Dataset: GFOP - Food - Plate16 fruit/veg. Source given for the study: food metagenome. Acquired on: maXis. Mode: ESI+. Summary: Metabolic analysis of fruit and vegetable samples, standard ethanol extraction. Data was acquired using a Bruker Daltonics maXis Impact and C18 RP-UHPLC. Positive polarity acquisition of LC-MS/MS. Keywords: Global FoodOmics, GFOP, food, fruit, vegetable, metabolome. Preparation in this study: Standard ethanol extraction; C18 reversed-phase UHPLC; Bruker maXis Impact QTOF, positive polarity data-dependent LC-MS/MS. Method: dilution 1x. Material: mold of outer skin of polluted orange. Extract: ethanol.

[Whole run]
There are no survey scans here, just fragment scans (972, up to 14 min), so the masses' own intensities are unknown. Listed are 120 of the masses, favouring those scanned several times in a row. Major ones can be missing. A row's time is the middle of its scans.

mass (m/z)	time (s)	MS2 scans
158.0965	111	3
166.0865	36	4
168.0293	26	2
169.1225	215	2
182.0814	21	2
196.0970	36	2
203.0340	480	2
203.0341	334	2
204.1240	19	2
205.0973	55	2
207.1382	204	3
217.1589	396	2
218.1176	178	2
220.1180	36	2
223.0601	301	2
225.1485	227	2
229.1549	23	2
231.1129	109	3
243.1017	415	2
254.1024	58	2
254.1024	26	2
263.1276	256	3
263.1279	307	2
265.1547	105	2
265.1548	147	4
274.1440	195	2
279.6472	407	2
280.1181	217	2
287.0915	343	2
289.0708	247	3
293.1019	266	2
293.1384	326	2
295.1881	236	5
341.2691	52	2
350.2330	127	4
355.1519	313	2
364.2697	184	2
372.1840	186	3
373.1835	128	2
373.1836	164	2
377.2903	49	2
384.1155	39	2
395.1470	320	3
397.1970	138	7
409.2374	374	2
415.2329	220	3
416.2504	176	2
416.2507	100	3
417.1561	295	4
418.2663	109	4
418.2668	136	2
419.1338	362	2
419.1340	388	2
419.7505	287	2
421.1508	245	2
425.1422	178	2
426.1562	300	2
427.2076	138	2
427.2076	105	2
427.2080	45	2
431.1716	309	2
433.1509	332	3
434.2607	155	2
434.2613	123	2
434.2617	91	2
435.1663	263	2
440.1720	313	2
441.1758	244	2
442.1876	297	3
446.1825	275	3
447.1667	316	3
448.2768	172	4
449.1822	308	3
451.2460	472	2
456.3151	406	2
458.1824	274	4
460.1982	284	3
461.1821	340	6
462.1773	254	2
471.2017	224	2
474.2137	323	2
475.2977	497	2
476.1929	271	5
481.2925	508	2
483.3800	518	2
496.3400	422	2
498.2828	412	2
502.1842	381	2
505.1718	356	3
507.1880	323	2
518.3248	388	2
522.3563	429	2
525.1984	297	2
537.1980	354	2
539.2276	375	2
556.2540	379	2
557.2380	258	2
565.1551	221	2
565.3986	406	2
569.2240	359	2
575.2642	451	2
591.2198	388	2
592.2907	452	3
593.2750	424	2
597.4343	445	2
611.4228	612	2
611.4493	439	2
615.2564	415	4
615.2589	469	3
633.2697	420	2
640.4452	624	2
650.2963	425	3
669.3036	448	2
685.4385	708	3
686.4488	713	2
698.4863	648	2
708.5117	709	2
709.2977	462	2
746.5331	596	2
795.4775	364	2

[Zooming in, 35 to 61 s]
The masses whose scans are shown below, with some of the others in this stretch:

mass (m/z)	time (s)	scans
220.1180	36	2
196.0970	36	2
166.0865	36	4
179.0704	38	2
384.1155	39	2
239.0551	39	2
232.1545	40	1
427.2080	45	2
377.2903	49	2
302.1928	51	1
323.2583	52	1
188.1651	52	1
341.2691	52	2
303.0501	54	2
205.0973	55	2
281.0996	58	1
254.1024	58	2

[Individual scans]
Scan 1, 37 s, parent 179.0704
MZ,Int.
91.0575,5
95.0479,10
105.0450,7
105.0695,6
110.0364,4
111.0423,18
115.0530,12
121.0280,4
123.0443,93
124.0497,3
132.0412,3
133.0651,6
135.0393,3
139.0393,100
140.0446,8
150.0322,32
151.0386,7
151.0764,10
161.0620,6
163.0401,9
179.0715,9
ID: Ion formula C10H11O3+; adduct and structure open.
Fragment ions:
105.0695 C8H9+ loss of C2H2O3
121.0280 C7H5O2+ loss of C3H6O
123.0443 C7H7O2+ loss of C3H4O
133.0651 C9H9O+ loss of CH2O2
139.0393 C7H7O3+ loss of C3H4
179.0715 C10H11O3+ precursor

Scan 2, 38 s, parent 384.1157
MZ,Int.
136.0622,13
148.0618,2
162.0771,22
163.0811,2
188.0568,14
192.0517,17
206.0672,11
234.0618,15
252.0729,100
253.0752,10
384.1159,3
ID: C14H17N5O8, seen as [M+H]+. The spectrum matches S-N6-succinyladenosine, O=C(O)CC(Nc1ncnc2c1ncn2C1OC(CO)C(O)C1O)C(=O)O (MSI level 2). Class: Purine nucleosides.
Fragment ions:
136.0622 C5H6N5+ protonated adenine
148.0618 C6H6N5+
188.0568 C8H6N5O+ loss of C6H12O7
192.0517 C7H6N5O2+ loss of C7H12O6
206.0672 C8H8N5O2+ loss of C6H10O6
252.0729 C9H10N5O4+ loss of C5H8O4
384.1159 C14H18N5O8+ precursor

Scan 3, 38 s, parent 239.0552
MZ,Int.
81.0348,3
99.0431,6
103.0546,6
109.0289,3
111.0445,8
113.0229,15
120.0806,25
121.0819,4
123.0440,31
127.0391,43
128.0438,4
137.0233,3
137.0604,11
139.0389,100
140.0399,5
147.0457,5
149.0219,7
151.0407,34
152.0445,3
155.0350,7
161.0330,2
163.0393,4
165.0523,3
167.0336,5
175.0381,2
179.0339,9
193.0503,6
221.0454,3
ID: Small ions: 139.0389 C7H7O3+, 127.0391 C6H7O3+, 123.0440 C7H7O2+, 113.0229 C5H5O3+, 111.0445 C6H7O2+, 103.0546 C8H7+. No confident formula. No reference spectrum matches.

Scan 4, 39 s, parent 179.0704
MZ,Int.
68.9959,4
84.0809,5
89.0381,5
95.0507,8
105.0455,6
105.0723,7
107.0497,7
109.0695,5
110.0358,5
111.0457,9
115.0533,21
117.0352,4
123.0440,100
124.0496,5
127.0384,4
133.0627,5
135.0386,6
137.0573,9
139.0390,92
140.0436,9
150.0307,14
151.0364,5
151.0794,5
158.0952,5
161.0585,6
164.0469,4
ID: Ion formula C10H11O3+; adduct and structure open.
Fragment ions:
89.0381 C7H5+ loss of C3H6O3
107.0497 C7H7O+ loss of C3H4O2
115.0533 C9H7+ loss of CH2O2 + H2O
123.0440 C7H7O2+ loss of C3H4O
127.0384 C6H7O3+ loss of C4H4
139.0390 C7H7O3+ loss of C3H4
150.0307 C8H6O3+•

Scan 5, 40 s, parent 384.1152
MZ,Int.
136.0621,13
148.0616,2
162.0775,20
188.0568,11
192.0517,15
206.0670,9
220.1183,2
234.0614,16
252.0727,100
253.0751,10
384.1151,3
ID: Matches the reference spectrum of S-N6-succinyladenosine. Formula C14H17N5O8, ion [M+H]+, structure O=C(O)CC(Nc1ncnc2c1ncn2C1OC(CO)C(O)C1O)C(=O)O. No standard was run, so an isomer is possible. Belongs to Purine nucleosides.
Fragment ions:
136.0621 C5H6N5+ protonated adenine
148.0616 C6H6N5+
162.0775 C7H8N5+
188.0568 C8H6N5O+ loss of C6H12O7
192.0517 C7H6N5O2+ loss of C7H12O6
206.0670 C8H8N5O2+ loss of C6H10O6
252.0727 C9H10N5O4+ loss of C5H8O4
384.1151 C14H18N5O8+ precursor

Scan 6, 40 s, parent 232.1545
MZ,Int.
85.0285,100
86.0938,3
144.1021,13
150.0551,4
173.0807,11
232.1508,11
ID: CAR 4:0, C11H21NO4, [M+H]+; acylcarnitine by its class-specific fragments.
Fragment ions:
85.0285 C4H5O2+ loss of C7H17NO2
144.1021 C7H14NO2+ loss of C4H8O2
173.0807 C8H13O4+ loss of C3H9N

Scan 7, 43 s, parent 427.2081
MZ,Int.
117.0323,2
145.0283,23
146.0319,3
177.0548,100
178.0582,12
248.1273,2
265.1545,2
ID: C20H31N2O8+; most likely C20H30N2O8 as [M+H]+. No structure assigned. Class: Cinnamic acids and derivatives.
Fragment ions:
145.0283 C9H5O2+
177.0548 C10H9O3+
Chance of each structure for C20H30N2O8 [M+H]+:
0.21 COc1cc(C=CC(=O)NCCCCNCC(=O)C(O)C(O)C(O)CO)ccc1O (in silico)
0.79 not listed

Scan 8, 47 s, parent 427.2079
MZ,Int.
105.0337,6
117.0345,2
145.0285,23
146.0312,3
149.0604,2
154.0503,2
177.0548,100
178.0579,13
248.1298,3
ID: C20H31N2O8+; most likely C20H30N2O8 as [M+H]+. No structure assigned. Class: Cinnamic acids and derivatives.
Fragment ions:
105.0337 C7H5O+
145.0285 C9H5O2+
177.0548 C10H9O3+
Chance of each structure for C20H30N2O8 [M+H]+:
0.21 COc1cc(C=CC(=O)NCCCCNCC(=O)C(O)C(O)C(O)CO)ccc1O (in silico)
0.79 not listed

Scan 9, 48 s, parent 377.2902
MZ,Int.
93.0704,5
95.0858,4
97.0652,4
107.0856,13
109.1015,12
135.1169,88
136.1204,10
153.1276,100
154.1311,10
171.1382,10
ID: Ion formula C20H41O6+; adduct and structure open.
Fragment ions:
93.0704 C7H9+
95.0858 C7H11+
107.0856 C8H11+
109.1015 C8H13+
135.1169 C10H15+
153.1276 C10H17O+
171.1382 C10H19O2+
Chance of each structure for C10H20O3 [2M+H]+:
0.17 p-Menthane-1,2,8-triol, CC(C)(O)C1CCC(C)(O)C(O)C1
0.07 Mullilam diol, CC(C)C1(O)CCC(C)(O)C(O)C1
0.03 4-(2-hydroxypropan-2-yl)-1-methylcyclohexane-1,3-diol, CC1(O)CCC(C(C)(C)O)C(O)C1
0.73 not listed

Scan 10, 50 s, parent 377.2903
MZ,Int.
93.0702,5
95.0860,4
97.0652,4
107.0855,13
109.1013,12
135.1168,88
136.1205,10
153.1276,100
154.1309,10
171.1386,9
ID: Ion formula C20H41O6+; adduct and structure open.
Fragment ions:
93.0702 C7H9+
95.0860 C7H11+
97.0652 C6H9O+
107.0855 C8H11+
109.1013 C8H13+
135.1168 C10H15+
153.1276 C10H17O+
171.1386 C10H19O2+
Chance of each structure for C10H20O3 [2M+H]+:
0.17 p-Menthane-1,2,8-triol, CC(C)(O)C1CCC(C)(O)C(O)C1
0.07 Mullilam diol, CC(C)C1(O)CCC(C)(O)C(O)C1
0.03 4-(2-hydroxypropan-2-yl)-1-methylcyclohexane-1,3-diol, CC1(O)CCC(C(C)(C)O)C(O)C1
0.73 not listed

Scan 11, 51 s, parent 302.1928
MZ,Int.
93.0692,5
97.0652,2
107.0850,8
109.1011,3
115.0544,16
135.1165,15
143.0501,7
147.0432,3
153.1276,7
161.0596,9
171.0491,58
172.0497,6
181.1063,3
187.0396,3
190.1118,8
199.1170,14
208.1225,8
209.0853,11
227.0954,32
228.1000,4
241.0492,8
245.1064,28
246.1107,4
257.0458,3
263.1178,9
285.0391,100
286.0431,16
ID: Small ions: 135.1165 C10H15+, 115.0544 C9H7+, 107.0850 C8H11+. No confident formula. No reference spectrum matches.

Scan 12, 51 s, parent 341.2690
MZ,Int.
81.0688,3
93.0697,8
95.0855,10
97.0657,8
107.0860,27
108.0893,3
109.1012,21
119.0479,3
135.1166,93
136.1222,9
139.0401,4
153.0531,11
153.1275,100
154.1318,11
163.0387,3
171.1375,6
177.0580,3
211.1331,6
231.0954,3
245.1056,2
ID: Ion formula C20H37O4+; adduct and structure open.
Fragment ions:
93.0697 C7H9+
95.0855 C7H11+
97.0657 C6H9O+
107.0860 C8H11+
109.1012 C8H13+
135.1166 C10H15+
153.1275 C10H17O+ loss of C10H20O3
171.1375 C10H19O2+ loss of C10H18O2
211.1331 C12H19O3+ loss of C8H18O

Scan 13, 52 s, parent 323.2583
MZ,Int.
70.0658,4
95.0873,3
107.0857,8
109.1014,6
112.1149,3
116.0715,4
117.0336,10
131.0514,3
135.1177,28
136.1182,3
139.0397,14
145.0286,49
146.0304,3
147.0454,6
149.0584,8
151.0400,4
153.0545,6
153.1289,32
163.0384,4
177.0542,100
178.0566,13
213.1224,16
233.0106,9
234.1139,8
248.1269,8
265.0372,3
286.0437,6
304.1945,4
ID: Ion formula C20H35O3+; adduct and structure open.

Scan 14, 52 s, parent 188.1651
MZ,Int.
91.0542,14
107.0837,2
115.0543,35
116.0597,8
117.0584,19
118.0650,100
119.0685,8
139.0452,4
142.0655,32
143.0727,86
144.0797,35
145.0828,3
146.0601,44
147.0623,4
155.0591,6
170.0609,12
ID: No confident formula. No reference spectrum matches.

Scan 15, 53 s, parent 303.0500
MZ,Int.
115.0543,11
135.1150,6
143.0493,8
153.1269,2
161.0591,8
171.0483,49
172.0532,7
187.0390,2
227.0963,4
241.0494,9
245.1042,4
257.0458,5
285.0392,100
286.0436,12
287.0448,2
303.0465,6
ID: Ion formula C15H11O7+; adduct and structure open.
Fragment ions:
115.0543 C9H7+ loss of C6H4O7
143.0493 C10H7O+ loss of C5H4O6
241.0494 C14H9O4+ loss of CH2O3
285.0392 C15H9O6+ loss of H2O
303.0465 C15H11O7+ precursor

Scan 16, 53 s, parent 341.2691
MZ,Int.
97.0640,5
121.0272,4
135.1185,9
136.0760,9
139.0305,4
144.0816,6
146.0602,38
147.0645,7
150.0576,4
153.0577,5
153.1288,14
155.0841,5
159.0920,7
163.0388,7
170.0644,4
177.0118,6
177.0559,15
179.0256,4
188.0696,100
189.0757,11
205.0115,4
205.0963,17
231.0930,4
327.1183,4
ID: Ion formula C20H37O4+; adduct and structure open. A better scan would help confirm this. Much of the strong signal is not assigned to this ion.

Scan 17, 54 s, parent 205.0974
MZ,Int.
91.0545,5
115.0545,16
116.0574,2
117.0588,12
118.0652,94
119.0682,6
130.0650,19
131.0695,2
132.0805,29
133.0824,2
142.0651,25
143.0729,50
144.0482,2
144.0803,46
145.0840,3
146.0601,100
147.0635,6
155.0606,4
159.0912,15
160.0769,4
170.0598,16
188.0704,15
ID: C11H12N2O2, seen as [M+H]+. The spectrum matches Tryptophan, NC(Cc1c[nH]c2ccccc12)C(=O)O (MSI level 2). Regioisomers cannot be ruled out by MS2. Class: Organoheterocyclic compounds > Indoles and derivatives.
Fragment ions:
91.0545 C7H7+ loss of C4H6N2O2
115.0545 C9H7+ loss of C2H6N2O2
118.0652 C8H8N+ loss of C3H5NO2
130.0650 C9H8N+ indolylmethyl (quinolinium)
132.0805 C9H10N+ loss of C2H3NO2
142.0651 C10H8N+ loss of CH5NO2
143.0729 C10H9N+•
144.0803 C10H10N+ loss of CH3NO2
146.0601 C9H8NO+ loss of C2H5NO
159.0912 C10H11N2+ tryptophan immonium
170.0598 C11H8NO+ loss of H2O + NH3
188.0704 C11H10NO2+ loss of NH3

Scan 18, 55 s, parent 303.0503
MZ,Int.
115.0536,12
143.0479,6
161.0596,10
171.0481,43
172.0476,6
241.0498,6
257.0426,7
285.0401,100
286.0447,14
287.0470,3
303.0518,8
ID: Ion formula C15H11O7+; adduct and structure open.
Fragment ions:
115.0536 C9H7+ loss of C6H4O7
241.0498 C14H9O4+ loss of CH2O3
285.0401 C15H9O6+ loss of H2O
303.0518 C15H11O7+ precursor

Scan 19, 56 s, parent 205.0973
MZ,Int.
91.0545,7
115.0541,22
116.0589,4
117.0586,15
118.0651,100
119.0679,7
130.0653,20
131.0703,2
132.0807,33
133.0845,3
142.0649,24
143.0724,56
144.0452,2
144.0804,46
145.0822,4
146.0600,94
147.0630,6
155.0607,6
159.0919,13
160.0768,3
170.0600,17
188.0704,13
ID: Level 2: Tryptophan | C11H12N2O2 | [M+H]+ | NC(Cc1c[nH]c2ccccc12)C(=O)O Regioisomers cannot be ruled out by MS2. Belongs to Organoheterocyclic compounds > Indoles and derivatives.
Fragment ions:
91.0545 C7H7+ loss of C4H6N2O2
115.0541 C9H7+ loss of C2H6N2O2
118.0651 C8H8N+ loss of C3H5NO2
130.0653 C9H8N+ indolylmethyl (quinolinium)
132.0807 C9H10N+ loss of C2H3NO2
142.0649 C10H8N+ loss of CH5NO2
143.0724 C10H9N+•
144.0804 C10H10N+ loss of CH3NO2
146.0600 C9H8NO+ loss of C2H5NO
159.0919 C10H11N2+ tryptophan immonium
170.0600 C11H8NO+ loss of H2O + NH3
188.0704 C11H10NO2+ loss of NH3

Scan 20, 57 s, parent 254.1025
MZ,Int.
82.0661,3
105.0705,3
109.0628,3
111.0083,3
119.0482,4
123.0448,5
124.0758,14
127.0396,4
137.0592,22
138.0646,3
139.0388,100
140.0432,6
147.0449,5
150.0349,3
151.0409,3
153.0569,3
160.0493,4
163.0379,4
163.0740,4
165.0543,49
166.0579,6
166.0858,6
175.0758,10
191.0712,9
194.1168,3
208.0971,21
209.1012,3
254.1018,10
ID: C12H16NO5+; most likely C12H15NO5 as [M+H]+. No structure assigned.
Fragment ions:
119.0482 C8H7O+ loss of C4H9NO4
123.0448 C7H7O2+ loss of C5H9NO3
124.0758 C7H10NO+ loss of C5H6O4
127.0396 C6H7O3+ loss of C6H9NO2
137.0592 C8H9O2+ loss of C4H7NO3
139.0388 C7H7O3+ loss of C5H9NO2
147.0449 C9H7O2+ loss of C3H9NO3
165.0543 C9H9O3+ loss of C3H7NO2
166.0858 C9H12NO2+ loss of C3H4O3
175.0758 C11H11O2+ loss of CH5NO3
191.0712 C11H11O3+ loss of CH5NO2
208.0971 C11H14NO3+ loss of CH2O2
254.1018 C12H16NO5+ precursor
Chance of each structure for C12H15NO5 [M+H]+:
0.17 O=C(O)C1CCCC(c2c(O)cc(O)cc2O)N1 (in silico)
0.83 not listed

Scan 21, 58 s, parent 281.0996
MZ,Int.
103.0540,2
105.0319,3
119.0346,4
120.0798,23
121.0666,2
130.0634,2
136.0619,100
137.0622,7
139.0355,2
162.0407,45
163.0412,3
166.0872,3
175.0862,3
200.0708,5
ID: [M+H]+ of C10H12N6O4; best candidate, uncertain: 3-hydroxy-2-(7H-purin-6-ylcarbamoylamino)butanoic acid, CC(O)C(NC(=O)Nc1ncnc2nc[nH]c12)C(=O)O.
Fragment ions:
136.0619 C5H6N5+ loss of C5H7NO4
162.0407 C6H4N5O+ loss of C4H9NO3
Chance of each structure for C10H12N6O4 [M+H]+:
0.62 3-hydroxy-2-(7H-purin-6-ylcarbamoylamino)butanoic acid, CC(O)C(NC(=O)Nc1ncnc2nc[nH]c12)C(=O)O
0.38 not listed

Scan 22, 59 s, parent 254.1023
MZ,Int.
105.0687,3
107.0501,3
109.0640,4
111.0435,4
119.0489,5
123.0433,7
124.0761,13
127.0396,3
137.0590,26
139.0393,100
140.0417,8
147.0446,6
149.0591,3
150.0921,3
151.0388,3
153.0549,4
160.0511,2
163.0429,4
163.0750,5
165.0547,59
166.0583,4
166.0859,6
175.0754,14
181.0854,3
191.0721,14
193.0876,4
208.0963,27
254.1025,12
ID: C12H16NO5+; most likely C12H15NO5 as [M+H]+. No structure assigned.
Fragment ions:
109.0640 C7H9O+ loss of C5H7NO4
119.0489 C8H7O+ loss of C4H9NO4
123.0433 C7H7O2+ loss of C5H9NO3
124.0761 C7H10NO+ loss of C5H6O4
137.0590 C8H9O2+ loss of C4H7NO3
139.0393 C7H7O3+ loss of C5H9NO2
147.0446 C9H7O2+ loss of C3H9NO3
163.0750 C10H11O2+ loss of C2H5NO3
165.0547 C9H9O3+ loss of C3H7NO2
166.0859 C9H12NO2+ loss of C3H4O3
175.0754 C11H11O2+ loss of CH5NO3
208.0963 C11H14NO3+ loss of CH2O2
254.1025 C12H16NO5+ precursor
Chance of each structure for C12H15NO5 [M+H]+:
0.17 O=C(O)C1CCCC(c2c(O)cc(O)cc2O)N1 (in silico)
0.83 not listed

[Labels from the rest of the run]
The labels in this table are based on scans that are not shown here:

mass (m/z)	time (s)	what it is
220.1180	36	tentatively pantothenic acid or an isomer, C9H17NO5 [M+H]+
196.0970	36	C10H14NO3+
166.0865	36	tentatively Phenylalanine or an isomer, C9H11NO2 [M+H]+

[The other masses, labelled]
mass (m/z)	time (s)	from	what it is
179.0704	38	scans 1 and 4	C10H11O3+
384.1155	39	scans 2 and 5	putatively S-N6-succinyladenosine, C14H17N5O8 [M+H]+
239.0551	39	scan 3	not assigned
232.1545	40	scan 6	CAR 4:0, C11H21NO4 [M+H]+
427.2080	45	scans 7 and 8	probably C20H30N2O8 [M+H]+
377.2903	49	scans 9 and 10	C20H41O6+
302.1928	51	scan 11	not assigned
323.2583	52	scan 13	probably C20H35O3+
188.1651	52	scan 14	not assigned
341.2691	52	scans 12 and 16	C20H37O4+
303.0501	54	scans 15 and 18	C15H11O7+
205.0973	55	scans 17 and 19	putatively Tryptophan, C11H12N2O2 [M+H]+
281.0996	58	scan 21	tentatively 3-hydroxy-2-(7H-purin-6-ylcarbamoylamino)butanoic acid, C10H12N6O4 [M+H]+
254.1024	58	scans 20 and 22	probably C12H15NO5 [M+H]+